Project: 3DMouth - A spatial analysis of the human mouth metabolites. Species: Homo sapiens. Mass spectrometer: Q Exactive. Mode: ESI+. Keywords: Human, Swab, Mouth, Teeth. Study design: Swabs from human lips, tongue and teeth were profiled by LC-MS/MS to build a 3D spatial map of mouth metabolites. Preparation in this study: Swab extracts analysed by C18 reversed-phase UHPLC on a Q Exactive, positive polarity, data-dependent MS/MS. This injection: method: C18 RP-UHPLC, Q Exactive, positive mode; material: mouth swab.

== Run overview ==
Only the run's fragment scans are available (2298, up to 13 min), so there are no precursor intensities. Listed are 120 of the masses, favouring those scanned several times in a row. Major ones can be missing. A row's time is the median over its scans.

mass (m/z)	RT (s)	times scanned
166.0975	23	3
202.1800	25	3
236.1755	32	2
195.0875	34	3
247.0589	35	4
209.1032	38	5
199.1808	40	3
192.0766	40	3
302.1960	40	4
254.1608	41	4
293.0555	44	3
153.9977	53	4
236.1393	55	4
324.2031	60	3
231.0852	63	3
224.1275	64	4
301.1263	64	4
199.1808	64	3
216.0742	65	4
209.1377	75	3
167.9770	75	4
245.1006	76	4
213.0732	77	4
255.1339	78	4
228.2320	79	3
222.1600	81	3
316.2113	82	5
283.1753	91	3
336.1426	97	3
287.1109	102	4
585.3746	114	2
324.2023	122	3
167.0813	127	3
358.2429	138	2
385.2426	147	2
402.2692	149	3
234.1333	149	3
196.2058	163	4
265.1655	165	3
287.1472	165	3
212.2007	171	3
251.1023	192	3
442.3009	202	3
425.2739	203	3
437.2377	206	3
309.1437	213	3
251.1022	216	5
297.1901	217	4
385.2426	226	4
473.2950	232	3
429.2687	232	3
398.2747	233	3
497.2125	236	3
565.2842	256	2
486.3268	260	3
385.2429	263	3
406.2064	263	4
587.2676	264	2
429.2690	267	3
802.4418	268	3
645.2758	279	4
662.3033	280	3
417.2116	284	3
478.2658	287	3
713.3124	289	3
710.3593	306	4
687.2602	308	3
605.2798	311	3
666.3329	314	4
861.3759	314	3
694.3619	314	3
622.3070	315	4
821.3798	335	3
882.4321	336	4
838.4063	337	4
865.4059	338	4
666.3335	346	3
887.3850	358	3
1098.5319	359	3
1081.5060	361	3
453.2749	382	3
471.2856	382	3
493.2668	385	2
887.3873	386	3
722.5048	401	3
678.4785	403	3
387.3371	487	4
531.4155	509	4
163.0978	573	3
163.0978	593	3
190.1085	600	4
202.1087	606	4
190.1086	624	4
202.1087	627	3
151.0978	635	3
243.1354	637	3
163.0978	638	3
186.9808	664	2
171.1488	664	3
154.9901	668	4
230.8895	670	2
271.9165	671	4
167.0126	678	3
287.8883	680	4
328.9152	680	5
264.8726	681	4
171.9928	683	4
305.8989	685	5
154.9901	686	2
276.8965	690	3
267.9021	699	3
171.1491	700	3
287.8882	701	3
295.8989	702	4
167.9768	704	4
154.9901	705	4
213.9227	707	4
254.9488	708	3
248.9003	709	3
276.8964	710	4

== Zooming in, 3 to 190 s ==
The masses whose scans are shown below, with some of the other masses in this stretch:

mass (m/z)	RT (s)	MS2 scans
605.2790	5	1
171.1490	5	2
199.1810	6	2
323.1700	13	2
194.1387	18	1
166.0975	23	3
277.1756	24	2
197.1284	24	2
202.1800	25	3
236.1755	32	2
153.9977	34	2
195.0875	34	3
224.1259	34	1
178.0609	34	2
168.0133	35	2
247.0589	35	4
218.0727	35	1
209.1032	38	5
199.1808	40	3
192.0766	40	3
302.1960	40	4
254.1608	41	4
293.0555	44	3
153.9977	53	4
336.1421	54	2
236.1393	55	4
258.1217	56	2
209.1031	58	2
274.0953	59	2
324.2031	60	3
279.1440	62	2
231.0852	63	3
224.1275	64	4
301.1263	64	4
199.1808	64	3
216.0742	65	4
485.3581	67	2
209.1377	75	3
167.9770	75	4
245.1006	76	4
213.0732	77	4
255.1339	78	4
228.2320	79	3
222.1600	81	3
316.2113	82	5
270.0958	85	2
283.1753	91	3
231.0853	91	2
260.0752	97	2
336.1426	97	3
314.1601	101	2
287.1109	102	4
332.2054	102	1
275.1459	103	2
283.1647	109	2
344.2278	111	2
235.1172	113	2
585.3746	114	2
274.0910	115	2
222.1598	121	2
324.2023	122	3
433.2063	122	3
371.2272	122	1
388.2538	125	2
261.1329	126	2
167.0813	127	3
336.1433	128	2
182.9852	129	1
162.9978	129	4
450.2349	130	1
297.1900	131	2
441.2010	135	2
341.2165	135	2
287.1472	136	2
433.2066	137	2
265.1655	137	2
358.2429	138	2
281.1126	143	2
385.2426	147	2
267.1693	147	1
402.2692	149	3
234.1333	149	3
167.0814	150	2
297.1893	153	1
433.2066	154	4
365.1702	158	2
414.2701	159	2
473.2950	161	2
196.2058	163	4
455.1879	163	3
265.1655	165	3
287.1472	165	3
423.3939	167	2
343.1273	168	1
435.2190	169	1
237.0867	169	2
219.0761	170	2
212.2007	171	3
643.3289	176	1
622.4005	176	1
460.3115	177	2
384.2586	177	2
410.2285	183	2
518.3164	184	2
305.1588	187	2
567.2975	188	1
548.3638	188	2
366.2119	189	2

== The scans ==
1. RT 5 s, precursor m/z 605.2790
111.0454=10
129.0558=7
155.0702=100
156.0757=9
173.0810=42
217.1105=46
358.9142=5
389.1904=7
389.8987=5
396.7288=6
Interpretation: Tentative composition C28H45O14+. Estimated probability 0.75.
Fragment ions:
- 173.0810: C8H13O4+
- 129.0558: C6H9O3+
- 111.0454: C6H7O2+

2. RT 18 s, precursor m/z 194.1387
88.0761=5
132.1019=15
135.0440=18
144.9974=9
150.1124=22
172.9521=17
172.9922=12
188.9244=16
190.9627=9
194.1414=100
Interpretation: Small ions: 150.1124 C6H16NO3+, 88.0761 C4H10NO+.

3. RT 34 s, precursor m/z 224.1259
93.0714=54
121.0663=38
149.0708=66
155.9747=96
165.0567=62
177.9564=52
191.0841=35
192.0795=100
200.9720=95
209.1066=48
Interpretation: No confident match or formula.

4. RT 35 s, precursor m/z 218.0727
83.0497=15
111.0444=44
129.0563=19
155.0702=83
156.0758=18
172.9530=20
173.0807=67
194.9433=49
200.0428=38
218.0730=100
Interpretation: Unassigned.

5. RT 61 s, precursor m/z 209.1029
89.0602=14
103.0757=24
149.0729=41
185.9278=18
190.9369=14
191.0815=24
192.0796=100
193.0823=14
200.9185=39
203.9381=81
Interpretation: The ion is C9H13N4O2+. This scan alone may not settle the call. Much of the strong signal is not assigned to this ion.

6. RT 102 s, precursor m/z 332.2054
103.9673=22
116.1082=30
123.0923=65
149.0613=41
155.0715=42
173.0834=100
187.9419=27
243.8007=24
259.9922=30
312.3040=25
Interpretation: Small ions: 123.0923 C7H11N2+, 116.1082 C6H14NO+.

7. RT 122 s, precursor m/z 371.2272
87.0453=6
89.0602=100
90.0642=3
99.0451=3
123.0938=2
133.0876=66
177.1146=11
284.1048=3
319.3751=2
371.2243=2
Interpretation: Tentatively Octaethylene glycol, OCCOCCOCCOCCOCCOCCOCCOCCO or a related isomer (C16H34O9, [M+H]+). Another ion of the same compound would help confirm this. Estimated probability 0.52.
Fragment ions:
- 371.2243: precursor
- 89.0602: C4H9O2+
- 87.0453: C4H7O2+

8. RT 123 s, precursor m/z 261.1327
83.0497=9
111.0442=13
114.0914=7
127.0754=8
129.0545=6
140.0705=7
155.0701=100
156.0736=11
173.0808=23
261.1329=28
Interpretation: Probably not a sample metabolite as such: magnesium adduct ion, MgC12H19N3O2+. Estimated probability 0.65.

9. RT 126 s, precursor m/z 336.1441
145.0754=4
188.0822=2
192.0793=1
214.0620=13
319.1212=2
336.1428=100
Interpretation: C16H19N5NaO2+; most likely C16H19N5O2 as [M+Na]+. No structure assigned. Estimated probability 0.82.
Fragment ions:
- 336.1428: precursor
- 192.0793: C12H11NNa+
- 188.0822: C10H10N3O+
- 145.0754: C9H9N2+

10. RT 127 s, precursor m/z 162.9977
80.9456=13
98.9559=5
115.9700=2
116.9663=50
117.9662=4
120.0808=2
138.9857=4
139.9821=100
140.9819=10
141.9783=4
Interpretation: Likely inorganic or metal-containing ion. Estimated probability 0.80.

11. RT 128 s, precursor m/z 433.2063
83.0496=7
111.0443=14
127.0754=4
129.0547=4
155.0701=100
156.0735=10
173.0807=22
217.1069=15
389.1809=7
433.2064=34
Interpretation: Tentatively 1,4,7,14,17,20-hexaoxacyclohexacosane-8,13,21,26-tetrone, O=C1CCCCC(=O)OCCOCCOC(=O)CCCCC(=O)OCCOCCO1 (C20H32O10, [M+H]+). Estimated probability 0.67. Class: Carboxylic acids and derivatives.
Candidates for C20H32O10 [M+H]+, with the chance of each:
- 1,4,7,14,17,20-hexaoxacyclohexacosane-8,13,21,26-tetrone, O=C1CCCCC(=O)OCCOCCOC(=O)CCCCC(=O)OCCOCCO1 67%
- something else 33%
Fragment ions:
- 433.2064: precursor
- 389.1809: C18H29O9+ loss of C2H4O
- 217.1069: C10H17O5+
- 173.0807: C8H13O4+
- 129.0547: C6H9O3+
- 127.0754: C7H11O2+
- 111.0443: C6H7O2+
- 83.0496: C5H7O+

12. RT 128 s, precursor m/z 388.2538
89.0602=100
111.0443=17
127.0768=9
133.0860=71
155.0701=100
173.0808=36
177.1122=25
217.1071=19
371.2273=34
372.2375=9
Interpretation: Elutes with scan 7, and together they fit one molecule, C16H34O9, as [M+H]+ there and [M+NH4]+ here. Tentatively Octaethylene glycol, OCCOCCOCCOCCOCCOCCOCCOCCO (C16H34O9, [M+NH4]+). Estimated probability 0.54. Class: Organooxygen compounds.
Candidates for C16H34O9 [M+NH4]+, with the chance of each:
- Octaethylene glycol, OCCOCCOCCOCCOCCOCCOCCOCCO 54%
- something else 46%
Fragment ions:
- 371.2273: C16H35O9+ loss of NH3
- 177.1122: C8H17O4+
- 173.0808: C8H13O4+
- 127.0768: C7H11O2+
- 111.0443: C6H7O2+
- 89.0602: C4H9O2+

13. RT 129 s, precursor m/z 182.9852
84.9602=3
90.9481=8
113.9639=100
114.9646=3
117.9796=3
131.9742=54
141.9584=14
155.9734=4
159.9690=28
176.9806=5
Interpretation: Likely inorganic or metal-containing ion. Estimated probability 0.80.

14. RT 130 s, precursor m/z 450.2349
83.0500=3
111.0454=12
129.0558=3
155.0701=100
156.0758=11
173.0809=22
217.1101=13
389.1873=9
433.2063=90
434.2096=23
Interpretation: Likely 1,4,7,14,17,20-hexaoxacyclohexacosane-8,13,21,26-tetrone, O=C1CCCCC(=O)OCCOCCOC(=O)CCCCC(=O)OCCOCCO1 (C20H32O10, [M+NH4]+). Estimated probability 0.73.
Candidates for C20H32O10 [M+NH4]+, with the chance of each:
- 1,4,7,14,17,20-hexaoxacyclohexacosane-8,13,21,26-tetrone, O=C1CCCCC(=O)OCCOCCOC(=O)CCCCC(=O)OCCOCCO1 73%
- something else 27%
Fragment ions:
- 433.2063: C20H33O10+ loss of NH3
- 217.1101: C13H15NO2+•
- 173.0809: C8H13O4+
- 111.0454: C6H7O2+

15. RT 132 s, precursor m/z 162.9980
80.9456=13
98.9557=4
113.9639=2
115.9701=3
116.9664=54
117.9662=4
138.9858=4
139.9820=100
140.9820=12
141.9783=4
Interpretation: Likely inorganic or metal-containing ion. Estimated probability 0.80.

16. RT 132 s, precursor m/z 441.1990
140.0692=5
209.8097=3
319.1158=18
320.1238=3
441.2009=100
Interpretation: Tentative composition C23H26N6NaO2+. Another ion of the same compound would help confirm this. Estimated probability 0.74.
Fragment ions:
- 441.2009: precursor
- 320.1238: C16H17N4NaO2+•
- 319.1158: C16H16N4NaO2+
- 140.0692: C5H11NNaO2+

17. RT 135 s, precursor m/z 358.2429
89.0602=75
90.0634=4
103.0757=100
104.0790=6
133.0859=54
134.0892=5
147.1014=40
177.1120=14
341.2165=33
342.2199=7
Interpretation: Likely COCCOCCOCCOCCOCCOCCOCCO (C15H32O8, [M+NH4]+). Estimated probability 0.76. Class: Organooxygen compounds.
Candidates for C15H32O8 [M+NH4]+, with the chance of each:
- COCCOCCOCCOCCOCCOCCOCCO 76%
- something else 24%
Fragment ions:
- 341.2165: C15H33O8+ loss of NH3
- 177.1120: C8H17O4+
- 147.1014: C7H15O3+ (*CCOCCOCCOC)
- 103.0757: C5H11O2+ (*CCOCCOC)
- 89.0602: C4H9O2+

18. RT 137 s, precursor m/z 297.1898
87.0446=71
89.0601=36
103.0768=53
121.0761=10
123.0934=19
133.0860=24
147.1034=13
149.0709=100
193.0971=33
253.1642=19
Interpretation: Tentative composition C13H29O7+.

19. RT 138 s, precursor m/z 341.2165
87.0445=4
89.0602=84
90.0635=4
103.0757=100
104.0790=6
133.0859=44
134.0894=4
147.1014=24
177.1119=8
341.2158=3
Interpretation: Tentatively COCCOCCOCCOCCOCCOCCOCCO or a related isomer (C15H32O8, [M+H]+). Estimated probability 0.52.
Candidates for C15H32O8 [M+H]+, with the chance of each:
- COCCOCCOCCOCCOCCOCCOCCO 41%
- something else 59%
Fragment ions:
- 341.2158: precursor
- 177.1119: C8H17O4+
- 147.1014: C7H15O3+
- 103.0757: C5H11O2+
- 89.0602: C4H9O2+

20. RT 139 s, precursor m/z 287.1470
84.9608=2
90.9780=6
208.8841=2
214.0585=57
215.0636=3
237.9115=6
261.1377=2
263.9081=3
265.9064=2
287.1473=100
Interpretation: Tentative composition C13H20N4NaO2+. Another ion of the same compound would help confirm this. Estimated probability 0.77.
Fragment ions:
- 287.1473: precursor
- 214.0585: C9H9N3NaO2+ loss of C4H11N

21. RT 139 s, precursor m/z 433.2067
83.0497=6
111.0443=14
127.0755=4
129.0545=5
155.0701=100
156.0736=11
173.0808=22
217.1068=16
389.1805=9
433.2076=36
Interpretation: Tentatively 1,4,7,14,17,20-hexaoxacyclohexacosane-8,13,21,26-tetrone, O=C1CCCCC(=O)OCCOCCOC(=O)CCCCC(=O)OCCOCCO1 (C20H32O10, [M+H]+). Estimated probability 0.67. Class: Carboxylic acids and derivatives.
Candidates for C20H32O10 [M+H]+, with the chance of each:
- 1,4,7,14,17,20-hexaoxacyclohexacosane-8,13,21,26-tetrone, O=C1CCCCC(=O)OCCOCCOC(=O)CCCCC(=O)OCCOCCO1 67%
- something else 33%
Fragment ions:
- 433.2076: precursor
- 389.1805: C18H29O9+ loss of C2H4O
- 217.1068: C10H17O5+
- 173.0808: C8H13O4+
- 129.0545: C6H9O3+
- 127.0755: C7H11O2+
- 111.0443: C6H7O2+
- 83.0497: C5H7O+

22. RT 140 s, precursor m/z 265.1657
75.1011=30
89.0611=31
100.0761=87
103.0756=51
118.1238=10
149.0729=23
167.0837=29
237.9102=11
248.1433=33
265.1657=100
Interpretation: C13H21N4O2+; most likely C13H20N4O2 as [M+H]+. No structure assigned. Estimated probability 0.79. Class: Benzene and substituted derivatives. This scan alone may not settle the call.
Fragment ions:
- 265.1657: precursor
- 118.1238: C6H16NO+
- 103.0756: C5H11O2+
- 100.0761: C5H10NO+

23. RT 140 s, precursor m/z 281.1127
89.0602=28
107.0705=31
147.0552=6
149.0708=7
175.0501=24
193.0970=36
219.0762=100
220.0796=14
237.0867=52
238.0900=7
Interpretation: Small ions: 107.0705 C4H11O3+, 89.0602 C4H9O2+. Often a marker: 89.0602 (polyethylene glycol unit); isomers are possible. Candidate ion formulas, none certain: C13H17N2O5+, score 0.47.

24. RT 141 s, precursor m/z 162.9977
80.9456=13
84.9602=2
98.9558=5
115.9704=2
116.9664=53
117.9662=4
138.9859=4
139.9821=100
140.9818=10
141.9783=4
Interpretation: Likely inorganic or metal-containing ion. Estimated probability 0.80.

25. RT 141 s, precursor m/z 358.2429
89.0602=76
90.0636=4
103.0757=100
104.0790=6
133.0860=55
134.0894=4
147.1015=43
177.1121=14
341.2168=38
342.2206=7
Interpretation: Likely COCCOCCOCCOCCOCCOCCOCCO (C15H32O8, [M+NH4]+). Estimated probability 0.76. Class: Organooxygen compounds.
Candidates for C15H32O8 [M+NH4]+, with the chance of each:
- COCCOCCOCCOCCOCCOCCOCCO 76%
- something else 24%
Fragment ions:
- 341.2168: C15H33O8+ loss of NH3
- 177.1121: C8H17O4+
- 147.1015: C7H15O3+ (*CCOCCOCCOC)
- 103.0757: C5H11O2+ (*CCOCCOC)
- 89.0602: C4H9O2+

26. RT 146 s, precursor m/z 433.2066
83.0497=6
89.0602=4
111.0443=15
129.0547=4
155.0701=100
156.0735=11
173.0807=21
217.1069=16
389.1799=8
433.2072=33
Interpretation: Tentatively 1,4,7,14,17,20-hexaoxacyclohexacosane-8,13,21,26-tetrone, O=C1CCCCC(=O)OCCOCCOC(=O)CCCCC(=O)OCCOCCO1 (C20H32O10, [M+H]+). Estimated probability 0.67. Class: Carboxylic acids and derivatives.
Candidates for C20H32O10 [M+H]+, with the chance of each:
- 1,4,7,14,17,20-hexaoxacyclohexacosane-8,13,21,26-tetrone, O=C1CCCCC(=O)OCCOCCOC(=O)CCCCC(=O)OCCOCCO1 67%
- something else 33%
Fragment ions:
- 433.2072: precursor
- 389.1799: C18H29O9+ loss of C2H4O
- 217.1069: C10H17O5+
- 173.0807: C8H13O4+
- 129.0547: C6H9O3+
- 111.0443: C6H7O2+
- 89.0602: C4H9O2+
- 83.0497: C5H7O+

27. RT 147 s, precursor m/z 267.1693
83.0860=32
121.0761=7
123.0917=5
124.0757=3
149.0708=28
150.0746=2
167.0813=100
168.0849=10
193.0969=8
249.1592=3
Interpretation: Tentative composition C14H23N2O3+. Estimated probability 0.86.
Fragment ions:
- 193.0969: C10H13N2O2+ loss of C4H10O
- 167.0813: C8H11N2O2+
- 149.0708: C8H9N2O+
- 123.0917: C7H11N2+
- 121.0761: C7H9N2+
- 83.0860: C6H11+

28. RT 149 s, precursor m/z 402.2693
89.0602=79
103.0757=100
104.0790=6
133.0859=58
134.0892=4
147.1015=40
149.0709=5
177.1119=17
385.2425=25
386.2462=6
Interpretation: Likely COCCOCCOCCOCCOCCOCCOCCOCCO (C17H36O9, [M+NH4]+). Estimated probability 0.77. Class: Organooxygen compounds.
Candidates for C17H36O9 [M+NH4]+, with the chance of each:
- COCCOCCOCCOCCOCCOCCOCCOCCO 77%
- something else 23%
Fragment ions:
- 385.2425: C17H37O9+ loss of NH3
- 177.1119: C8H17O4+
- 147.1015: C7H15O3+ (*CCOCCOCCOC)
- 103.0757: C5H11O2+ (*CCOCCOC)
- 89.0602: C4H9O2+

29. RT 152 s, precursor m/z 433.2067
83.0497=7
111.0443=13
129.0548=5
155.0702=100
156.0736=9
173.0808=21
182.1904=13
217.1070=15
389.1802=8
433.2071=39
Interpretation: Tentatively 1,4,7,14,17,20-hexaoxacyclohexacosane-8,13,21,26-tetrone, O=C1CCCCC(=O)OCCOCCOC(=O)CCCCC(=O)OCCOCCO1 (C20H32O10, [M+H]+). Estimated probability 0.67. Class: Carboxylic acids and derivatives.
Candidates for C20H32O10 [M+H]+, with the chance of each:
- 1,4,7,14,17,20-hexaoxacyclohexacosane-8,13,21,26-tetrone, O=C1CCCCC(=O)OCCOCCOC(=O)CCCCC(=O)OCCOCCO1 67%
- something else 33%
Fragment ions:
- 433.2071: precursor
- 389.1802: C18H29O9+ loss of C2H4O
- 217.1070: C10H17O5+
- 173.0808: C8H13O4+
- 129.0548: C6H9O3+
- 111.0443: C6H7O2+
- 83.0497: C5H7O+

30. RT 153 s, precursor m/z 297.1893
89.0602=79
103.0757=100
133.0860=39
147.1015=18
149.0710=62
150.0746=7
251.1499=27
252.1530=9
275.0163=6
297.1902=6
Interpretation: Tentatively hexaethylene glycol monomethyl ether, COCCOCCOCCOCCOCCOCCO or a related isomer (C13H28O7, [M+H]+). Estimated probability 0.52. Class: Organooxygen compounds.
Candidates for C13H28O7 [M+H]+, with the chance of each:
- hexaethylene glycol monomethyl ether, COCCOCCOCCOCCOCCOCCO 44%
- something else 56%
Fragment ions:
- 297.1902: precursor
- 251.1499: C11H23O6+ loss of C2H6O
- 147.1015: C7H15O3+
- 103.0757: C5H11O2+
- 89.0602: C4H9O2+

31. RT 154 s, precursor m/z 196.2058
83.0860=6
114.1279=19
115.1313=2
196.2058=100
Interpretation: Likely N,N-Dicyclohexylmethylamine, CN(C1CCCCC1)C1CCCCC1 (C13H25N, [M+H]+). Estimated probability 0.88. Class: Organonitrogen compounds.
Candidates for C13H25N [M+H]+, with the chance of each:
- N,N-Dicyclohexylmethylamine, CN(C1CCCCC1)C1CCCCC1 88%
- N-hept-6-enylcyclohexanamine, C=CCCCCCNC1CCCCC1 5%
- something else 7%
Fragment ions:
- 196.2058: precursor
- 114.1279: C7H16N+ (*N(C)C1CCCCC1)
- 83.0860: C6H11+ (*C1CCCCC1)

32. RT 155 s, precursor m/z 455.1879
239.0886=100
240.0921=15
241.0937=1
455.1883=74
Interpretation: Tentative composition C20H32NaO10+. Another ion of the same compound would help confirm this. Estimated probability 0.76.
Fragment ions:
- 455.1883: precursor
- 239.0886: C10H16NaO5+

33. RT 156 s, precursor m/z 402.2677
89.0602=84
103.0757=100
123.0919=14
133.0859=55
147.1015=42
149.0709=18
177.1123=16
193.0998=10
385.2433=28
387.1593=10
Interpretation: Likely COCCOCCOCCOCCOCCOCCOCCOCCO (C17H36O9, [M+NH4]+). Estimated probability 0.76.
Candidates for C17H36O9 [M+NH4]+, with the chance of each:
- COCCOCCOCCOCCOCCOCCOCCOCCO 76%
- something else 24%
Fragment ions:
- 385.2433: C17H37O9+ loss of NH3
- 177.1123: C8H17O4+
- 147.1015: C7H15O3+ (*CCOCCOCCOC)
- 103.0757: C5H11O2+ (*CCOCCOC)
- 89.0602: C4H9O2+

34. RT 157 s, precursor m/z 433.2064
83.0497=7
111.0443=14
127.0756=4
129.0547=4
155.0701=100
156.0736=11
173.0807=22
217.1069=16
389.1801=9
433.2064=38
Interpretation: Tentatively 1,4,7,14,17,20-hexaoxacyclohexacosane-8,13,21,26-tetrone, O=C1CCCCC(=O)OCCOCCOC(=O)CCCCC(=O)OCCOCCO1 (C20H32O10, [M+H]+). Estimated probability 0.67. Class: Carboxylic acids and derivatives.
Candidates for C20H32O10 [M+H]+, with the chance of each:
- 1,4,7,14,17,20-hexaoxacyclohexacosane-8,13,21,26-tetrone, O=C1CCCCC(=O)OCCOCCOC(=O)CCCCC(=O)OCCOCCO1 67%
- something else 33%
Fragment ions:
- 433.2064: precursor
- 389.1801: C18H29O9+ loss of C2H4O
- 217.1069: C10H17O5+
- 173.0807: C8H13O4+
- 127.0756: C7H11O2+
- 111.0443: C6H7O2+
- 83.0497: C5H7O+

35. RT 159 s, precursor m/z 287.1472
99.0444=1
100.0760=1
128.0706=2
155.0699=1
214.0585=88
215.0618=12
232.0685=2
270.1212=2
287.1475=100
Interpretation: Tentative composition C13H20N4NaO2+. Another ion of the same compound would help confirm this. Estimated probability 0.73.
Fragment ions:
- 287.1475: precursor
- 214.0585: C9H9N3NaO2+ loss of C4H11N

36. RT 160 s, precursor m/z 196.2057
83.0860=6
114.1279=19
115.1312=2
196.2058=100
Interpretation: Likely N,N-Dicyclohexylmethylamine, CN(C1CCCCC1)C1CCCCC1 (C13H25N, [M+H]+). Estimated probability 0.88.
Candidates for C13H25N [M+H]+, with the chance of each:
- N,N-Dicyclohexylmethylamine, CN(C1CCCCC1)C1CCCCC1 88%
- N-hept-6-enylcyclohexanamine, C=CCCCCCNC1CCCCC1 5%
- something else 7%
Fragment ions:
- 196.2058: precursor
- 114.1279: C7H16N+ (*N(C)C1CCCCC1)
- 83.0860: C6H11+ (*C1CCCCC1)

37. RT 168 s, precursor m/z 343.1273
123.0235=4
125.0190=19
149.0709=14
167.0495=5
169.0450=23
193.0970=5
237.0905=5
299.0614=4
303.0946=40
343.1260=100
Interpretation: No confident match or formula.

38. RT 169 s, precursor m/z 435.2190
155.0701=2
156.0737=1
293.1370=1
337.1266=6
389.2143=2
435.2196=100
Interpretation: C18H36NaO10+; most likely C18H36O10 as [M+Na]+. No structure assigned. Another ion of the same compound would help confirm this. Estimated probability 0.85.
Fragment ions:
- 435.2196: precursor
- 389.2143: C17H34NaO8+ loss of CH2O2

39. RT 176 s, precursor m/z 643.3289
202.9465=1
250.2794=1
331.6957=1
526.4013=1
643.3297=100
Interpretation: The ion is C27H56KO14+. Another ion of the same compound would help confirm this.

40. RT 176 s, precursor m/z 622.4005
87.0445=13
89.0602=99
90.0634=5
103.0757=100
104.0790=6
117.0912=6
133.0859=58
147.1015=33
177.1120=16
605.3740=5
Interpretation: Tentatively COCCOCCOCCOCCOCCOCCOCCOCCOCCOCCOCCOCCOCCO (C27H56O14, [M+NH4]+). Estimated probability 0.65. Class: Organooxygen compounds.
Candidates for C27H56O14 [M+NH4]+, with the chance of each:
- COCCOCCOCCOCCOCCOCCOCCOCCOCCOCCOCCOCCOCCO 65%
- something else 35%
Fragment ions:
- 605.3740: C27H57O14+ loss of NH3
- 177.1120: C8H17O4+
- 147.1015: C7H15O3+
- 117.0912: C6H13O2+
- 103.0757: C5H11O2+
- 89.0602: C4H9O2+
- 87.0445: C4H7O2+

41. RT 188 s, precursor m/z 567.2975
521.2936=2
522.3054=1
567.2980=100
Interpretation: Tentative composition C34H39N4O4+. This scan alone may not settle the call. Estimated probability 0.88.
Candidates for C34H38N4O4 [M+H]+, with the chance of each:
- CCC1=C(C)c2cc3[nH]c(cc4nc(cc5[nH]c(cc1n2)c(C)c5CCC(=O)O)C(CCOC=O)=C4C)c(C)c3CC 28%
- something else 72%
Fragment ions:
- 567.2980: precursor
- 521.2936: C33H37N4O2+ loss of CH2O2

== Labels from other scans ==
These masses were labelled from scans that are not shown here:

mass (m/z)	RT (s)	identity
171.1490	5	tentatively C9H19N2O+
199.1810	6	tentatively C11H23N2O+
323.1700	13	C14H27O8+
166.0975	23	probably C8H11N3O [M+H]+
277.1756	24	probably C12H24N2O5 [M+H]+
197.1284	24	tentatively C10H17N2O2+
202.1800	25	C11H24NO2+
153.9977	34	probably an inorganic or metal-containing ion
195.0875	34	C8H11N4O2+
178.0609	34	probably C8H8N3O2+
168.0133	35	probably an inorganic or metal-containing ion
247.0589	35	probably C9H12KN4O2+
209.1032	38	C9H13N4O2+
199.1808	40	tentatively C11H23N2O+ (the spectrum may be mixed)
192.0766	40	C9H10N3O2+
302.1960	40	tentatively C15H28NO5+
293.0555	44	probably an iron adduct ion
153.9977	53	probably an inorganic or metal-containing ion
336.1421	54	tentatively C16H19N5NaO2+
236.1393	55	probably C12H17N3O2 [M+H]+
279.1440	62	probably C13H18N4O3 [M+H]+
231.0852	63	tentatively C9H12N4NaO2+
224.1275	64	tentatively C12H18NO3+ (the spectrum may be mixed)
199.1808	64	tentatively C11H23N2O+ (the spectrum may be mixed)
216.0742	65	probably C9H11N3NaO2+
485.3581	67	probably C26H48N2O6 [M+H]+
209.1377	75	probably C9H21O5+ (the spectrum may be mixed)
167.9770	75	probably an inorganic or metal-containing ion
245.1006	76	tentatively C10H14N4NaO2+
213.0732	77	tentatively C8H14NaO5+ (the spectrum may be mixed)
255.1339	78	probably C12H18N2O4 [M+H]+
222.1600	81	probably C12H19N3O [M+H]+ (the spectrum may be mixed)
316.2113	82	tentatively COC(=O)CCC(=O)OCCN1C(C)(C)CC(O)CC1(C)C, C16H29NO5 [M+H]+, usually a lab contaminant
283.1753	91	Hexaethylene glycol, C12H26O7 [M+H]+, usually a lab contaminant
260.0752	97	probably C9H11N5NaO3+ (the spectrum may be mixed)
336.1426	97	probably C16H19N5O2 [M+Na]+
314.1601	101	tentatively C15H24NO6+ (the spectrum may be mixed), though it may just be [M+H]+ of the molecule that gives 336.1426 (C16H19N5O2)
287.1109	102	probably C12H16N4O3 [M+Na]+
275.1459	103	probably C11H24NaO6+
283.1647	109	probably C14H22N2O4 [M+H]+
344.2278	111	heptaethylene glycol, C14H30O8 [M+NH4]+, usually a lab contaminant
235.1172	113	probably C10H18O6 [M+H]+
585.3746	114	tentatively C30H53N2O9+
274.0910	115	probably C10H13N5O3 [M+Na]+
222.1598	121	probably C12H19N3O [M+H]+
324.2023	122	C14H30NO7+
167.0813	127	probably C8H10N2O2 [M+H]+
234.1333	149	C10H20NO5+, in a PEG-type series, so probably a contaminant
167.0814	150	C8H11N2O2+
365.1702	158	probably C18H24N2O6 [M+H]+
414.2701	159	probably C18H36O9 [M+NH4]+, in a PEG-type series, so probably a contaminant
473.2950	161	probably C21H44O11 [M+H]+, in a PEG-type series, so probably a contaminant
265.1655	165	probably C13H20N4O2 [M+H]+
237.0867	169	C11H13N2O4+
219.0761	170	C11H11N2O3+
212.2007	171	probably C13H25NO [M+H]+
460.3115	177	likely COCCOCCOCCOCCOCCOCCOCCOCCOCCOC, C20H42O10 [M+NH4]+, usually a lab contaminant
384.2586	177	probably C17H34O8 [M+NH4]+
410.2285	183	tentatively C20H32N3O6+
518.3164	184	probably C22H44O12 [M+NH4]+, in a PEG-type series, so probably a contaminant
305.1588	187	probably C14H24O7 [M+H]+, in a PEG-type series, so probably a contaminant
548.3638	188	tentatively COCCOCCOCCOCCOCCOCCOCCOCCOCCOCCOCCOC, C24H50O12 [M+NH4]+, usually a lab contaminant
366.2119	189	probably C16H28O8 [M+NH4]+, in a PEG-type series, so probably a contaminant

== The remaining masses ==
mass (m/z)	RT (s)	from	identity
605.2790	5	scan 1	tentatively C28H45O14+
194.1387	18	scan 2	unknown
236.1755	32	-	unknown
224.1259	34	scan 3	unknown
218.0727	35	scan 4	unknown
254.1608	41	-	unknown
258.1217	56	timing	probably [M+Na]+ of the molecule that gives 236.1393 (C12H17N3O2)
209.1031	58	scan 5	probably C9H13N4O2+ (the spectrum may be mixed)
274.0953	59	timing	probably [M+K]+ of the molecule that gives 236.1393 (C12H17N3O2)
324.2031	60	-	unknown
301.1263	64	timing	probably [M+Na]+ of the molecule that gives 279.1440 (C13H18N4O3)
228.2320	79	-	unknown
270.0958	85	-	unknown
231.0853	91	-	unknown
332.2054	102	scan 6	unknown
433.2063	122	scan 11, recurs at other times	tentatively 1,4,7,14,17,20-hexaoxacyclohexacosane-8,13,21,26-tetrone, C20H32O10 [M+H]+, usually a lab contaminant (perhaps background, or a peak's tail)
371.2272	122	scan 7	tentatively Octaethylene glycol or an isomer, C16H34O9 [M+H]+, usually a lab contaminant
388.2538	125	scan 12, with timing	probably [M+NH4]+ of the molecule that gives 371.2272 (tentatively Octaethylene glycol or an isomer), usually a lab contaminant
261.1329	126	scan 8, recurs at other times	probably a magnesium adduct ion (perhaps background, or a peak's tail)
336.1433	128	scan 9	probably C16H19N5O2 [M+Na]+
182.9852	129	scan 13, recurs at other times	probably an inorganic or metal-containing ion (perhaps background, or a peak's tail)
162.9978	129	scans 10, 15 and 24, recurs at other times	probably an inorganic or metal-containing ion (perhaps background, or a peak's tail)
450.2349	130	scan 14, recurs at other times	likely 1,4,7,14,17,20-hexaoxacyclohexacosane-8,13,21,26-tetrone, C20H32O10 [M+NH4]+, usually a lab contaminant (perhaps background, or a peak's tail)
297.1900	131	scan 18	tentatively C13H29O7+
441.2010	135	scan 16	tentatively C23H26N6NaO2+
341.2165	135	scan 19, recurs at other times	tentatively COCCOCCOCCOCCOCCOCCOCCO or an isomer, C15H32O8 [M+H]+, usually a lab contaminant (perhaps background, or a peak's tail)
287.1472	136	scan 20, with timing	probably [M+Na]+ of the molecule that gives 265.1655 (C13H20N4O2)
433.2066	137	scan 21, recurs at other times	tentatively 1,4,7,14,17,20-hexaoxacyclohexacosane-8,13,21,26-tetrone, C20H32O10 [M+H]+, usually a lab contaminant (perhaps background, or a peak's tail)
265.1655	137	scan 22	probably C13H20N4O2 [M+H]+
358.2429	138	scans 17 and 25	likely COCCOCCOCCOCCOCCOCCOCCO, C15H32O8 [M+NH4]+, usually a lab contaminant
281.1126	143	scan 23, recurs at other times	unknown (perhaps background, or a peak's tail)
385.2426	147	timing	probably [M+H]+ of the molecule that gives 402.2692 (likely COCCOCCOCCOCCOCCOCCOCCOCCO), usually a lab contaminant
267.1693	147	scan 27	tentatively C14H23N2O3+
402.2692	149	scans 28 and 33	likely COCCOCCOCCOCCOCCOCCOCCOCCO, C17H36O9 [M+NH4]+, usually a lab contaminant
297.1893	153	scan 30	tentatively hexaethylene glycol monomethyl ether or an isomer, C13H28O7 [M+H]+, usually a lab contaminant
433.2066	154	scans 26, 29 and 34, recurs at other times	tentatively 1,4,7,14,17,20-hexaoxacyclohexacosane-8,13,21,26-tetrone, C20H32O10 [M+H]+, usually a lab contaminant (perhaps background, or a peak's tail)
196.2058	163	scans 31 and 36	likely N,N-Dicyclohexylmethylamine, C13H25N [M+H]+, usually a lab contaminant
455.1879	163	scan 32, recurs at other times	tentatively C20H32NaO10+ (perhaps background, or a peak's tail)
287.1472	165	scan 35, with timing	probably [M+Na]+ of the molecule that gives 265.1655 (C13H20N4O2)
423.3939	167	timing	probably [2M+H]+ of the molecule that gives 212.2007 (C13H25NO)
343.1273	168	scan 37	unknown
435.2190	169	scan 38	probably C18H36O10 [M+Na]+
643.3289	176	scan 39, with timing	probably [M+K]+ of the molecule that gives 622.4005 (tentatively COCCOCCOCCOCCOCCOCCOCCOCCOCCOCCOCCOCCOCCO), usually a lab contaminant
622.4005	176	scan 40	tentatively COCCOCCOCCOCCOCCOCCOCCOCCOCCOCCOCCOCCOCCO, C27H56O14 [M+NH4]+, usually a lab contaminant
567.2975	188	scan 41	tentatively C34H39N4O4+

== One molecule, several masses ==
- At 55 s, 3 masses probably come from one molecule, C12H17N3O2: 236.1393 [M+H]+, 258.1217 [M+Na]+ and 274.0953 [M+K]+.
- At 62 s, 2 masses probably come from one molecule, C13H18N4O3: 279.1440 [M+H]+ and 301.1263 [M+Na]+.
- At 122 s, 2 masses probably come from one molecule, tentatively Octaethylene glycol or an isomer (C16H34O9), usually a lab contaminant: 371.2272 [M+H]+ and 388.2538 [M+NH4]+.
- At 137 s, 2 masses probably come from one molecule, C13H20N4O2: 265.1655 [M+H]+ and 287.1472 [M+Na]+.
- At 149 s, 2 masses probably come from one molecule, likely COCCOCCOCCOCCOCCOCCOCCOCCO (C17H36O9), usually a lab contaminant: 402.2692 [M+NH4]+ and 385.2426 [M+H]+.
- At 165 s, 2 masses probably come from one molecule, C13H20N4O2: 265.1655 [M+H]+ and 287.1472 [M+Na]+.
- At 171 s, 2 masses probably come from one molecule, C13H25NO: 212.2007 [M+H]+ and 423.3939 [2M+H]+.
- At 176 s, 2 masses probably come from one molecule, tentatively COCCOCCOCCOCCOCCOCCOCCOCCOCCOCCOCCOCCOCCO (C27H56O14), usually a lab contaminant: 622.4005 [M+NH4]+ and 643.3289 [M+K]+.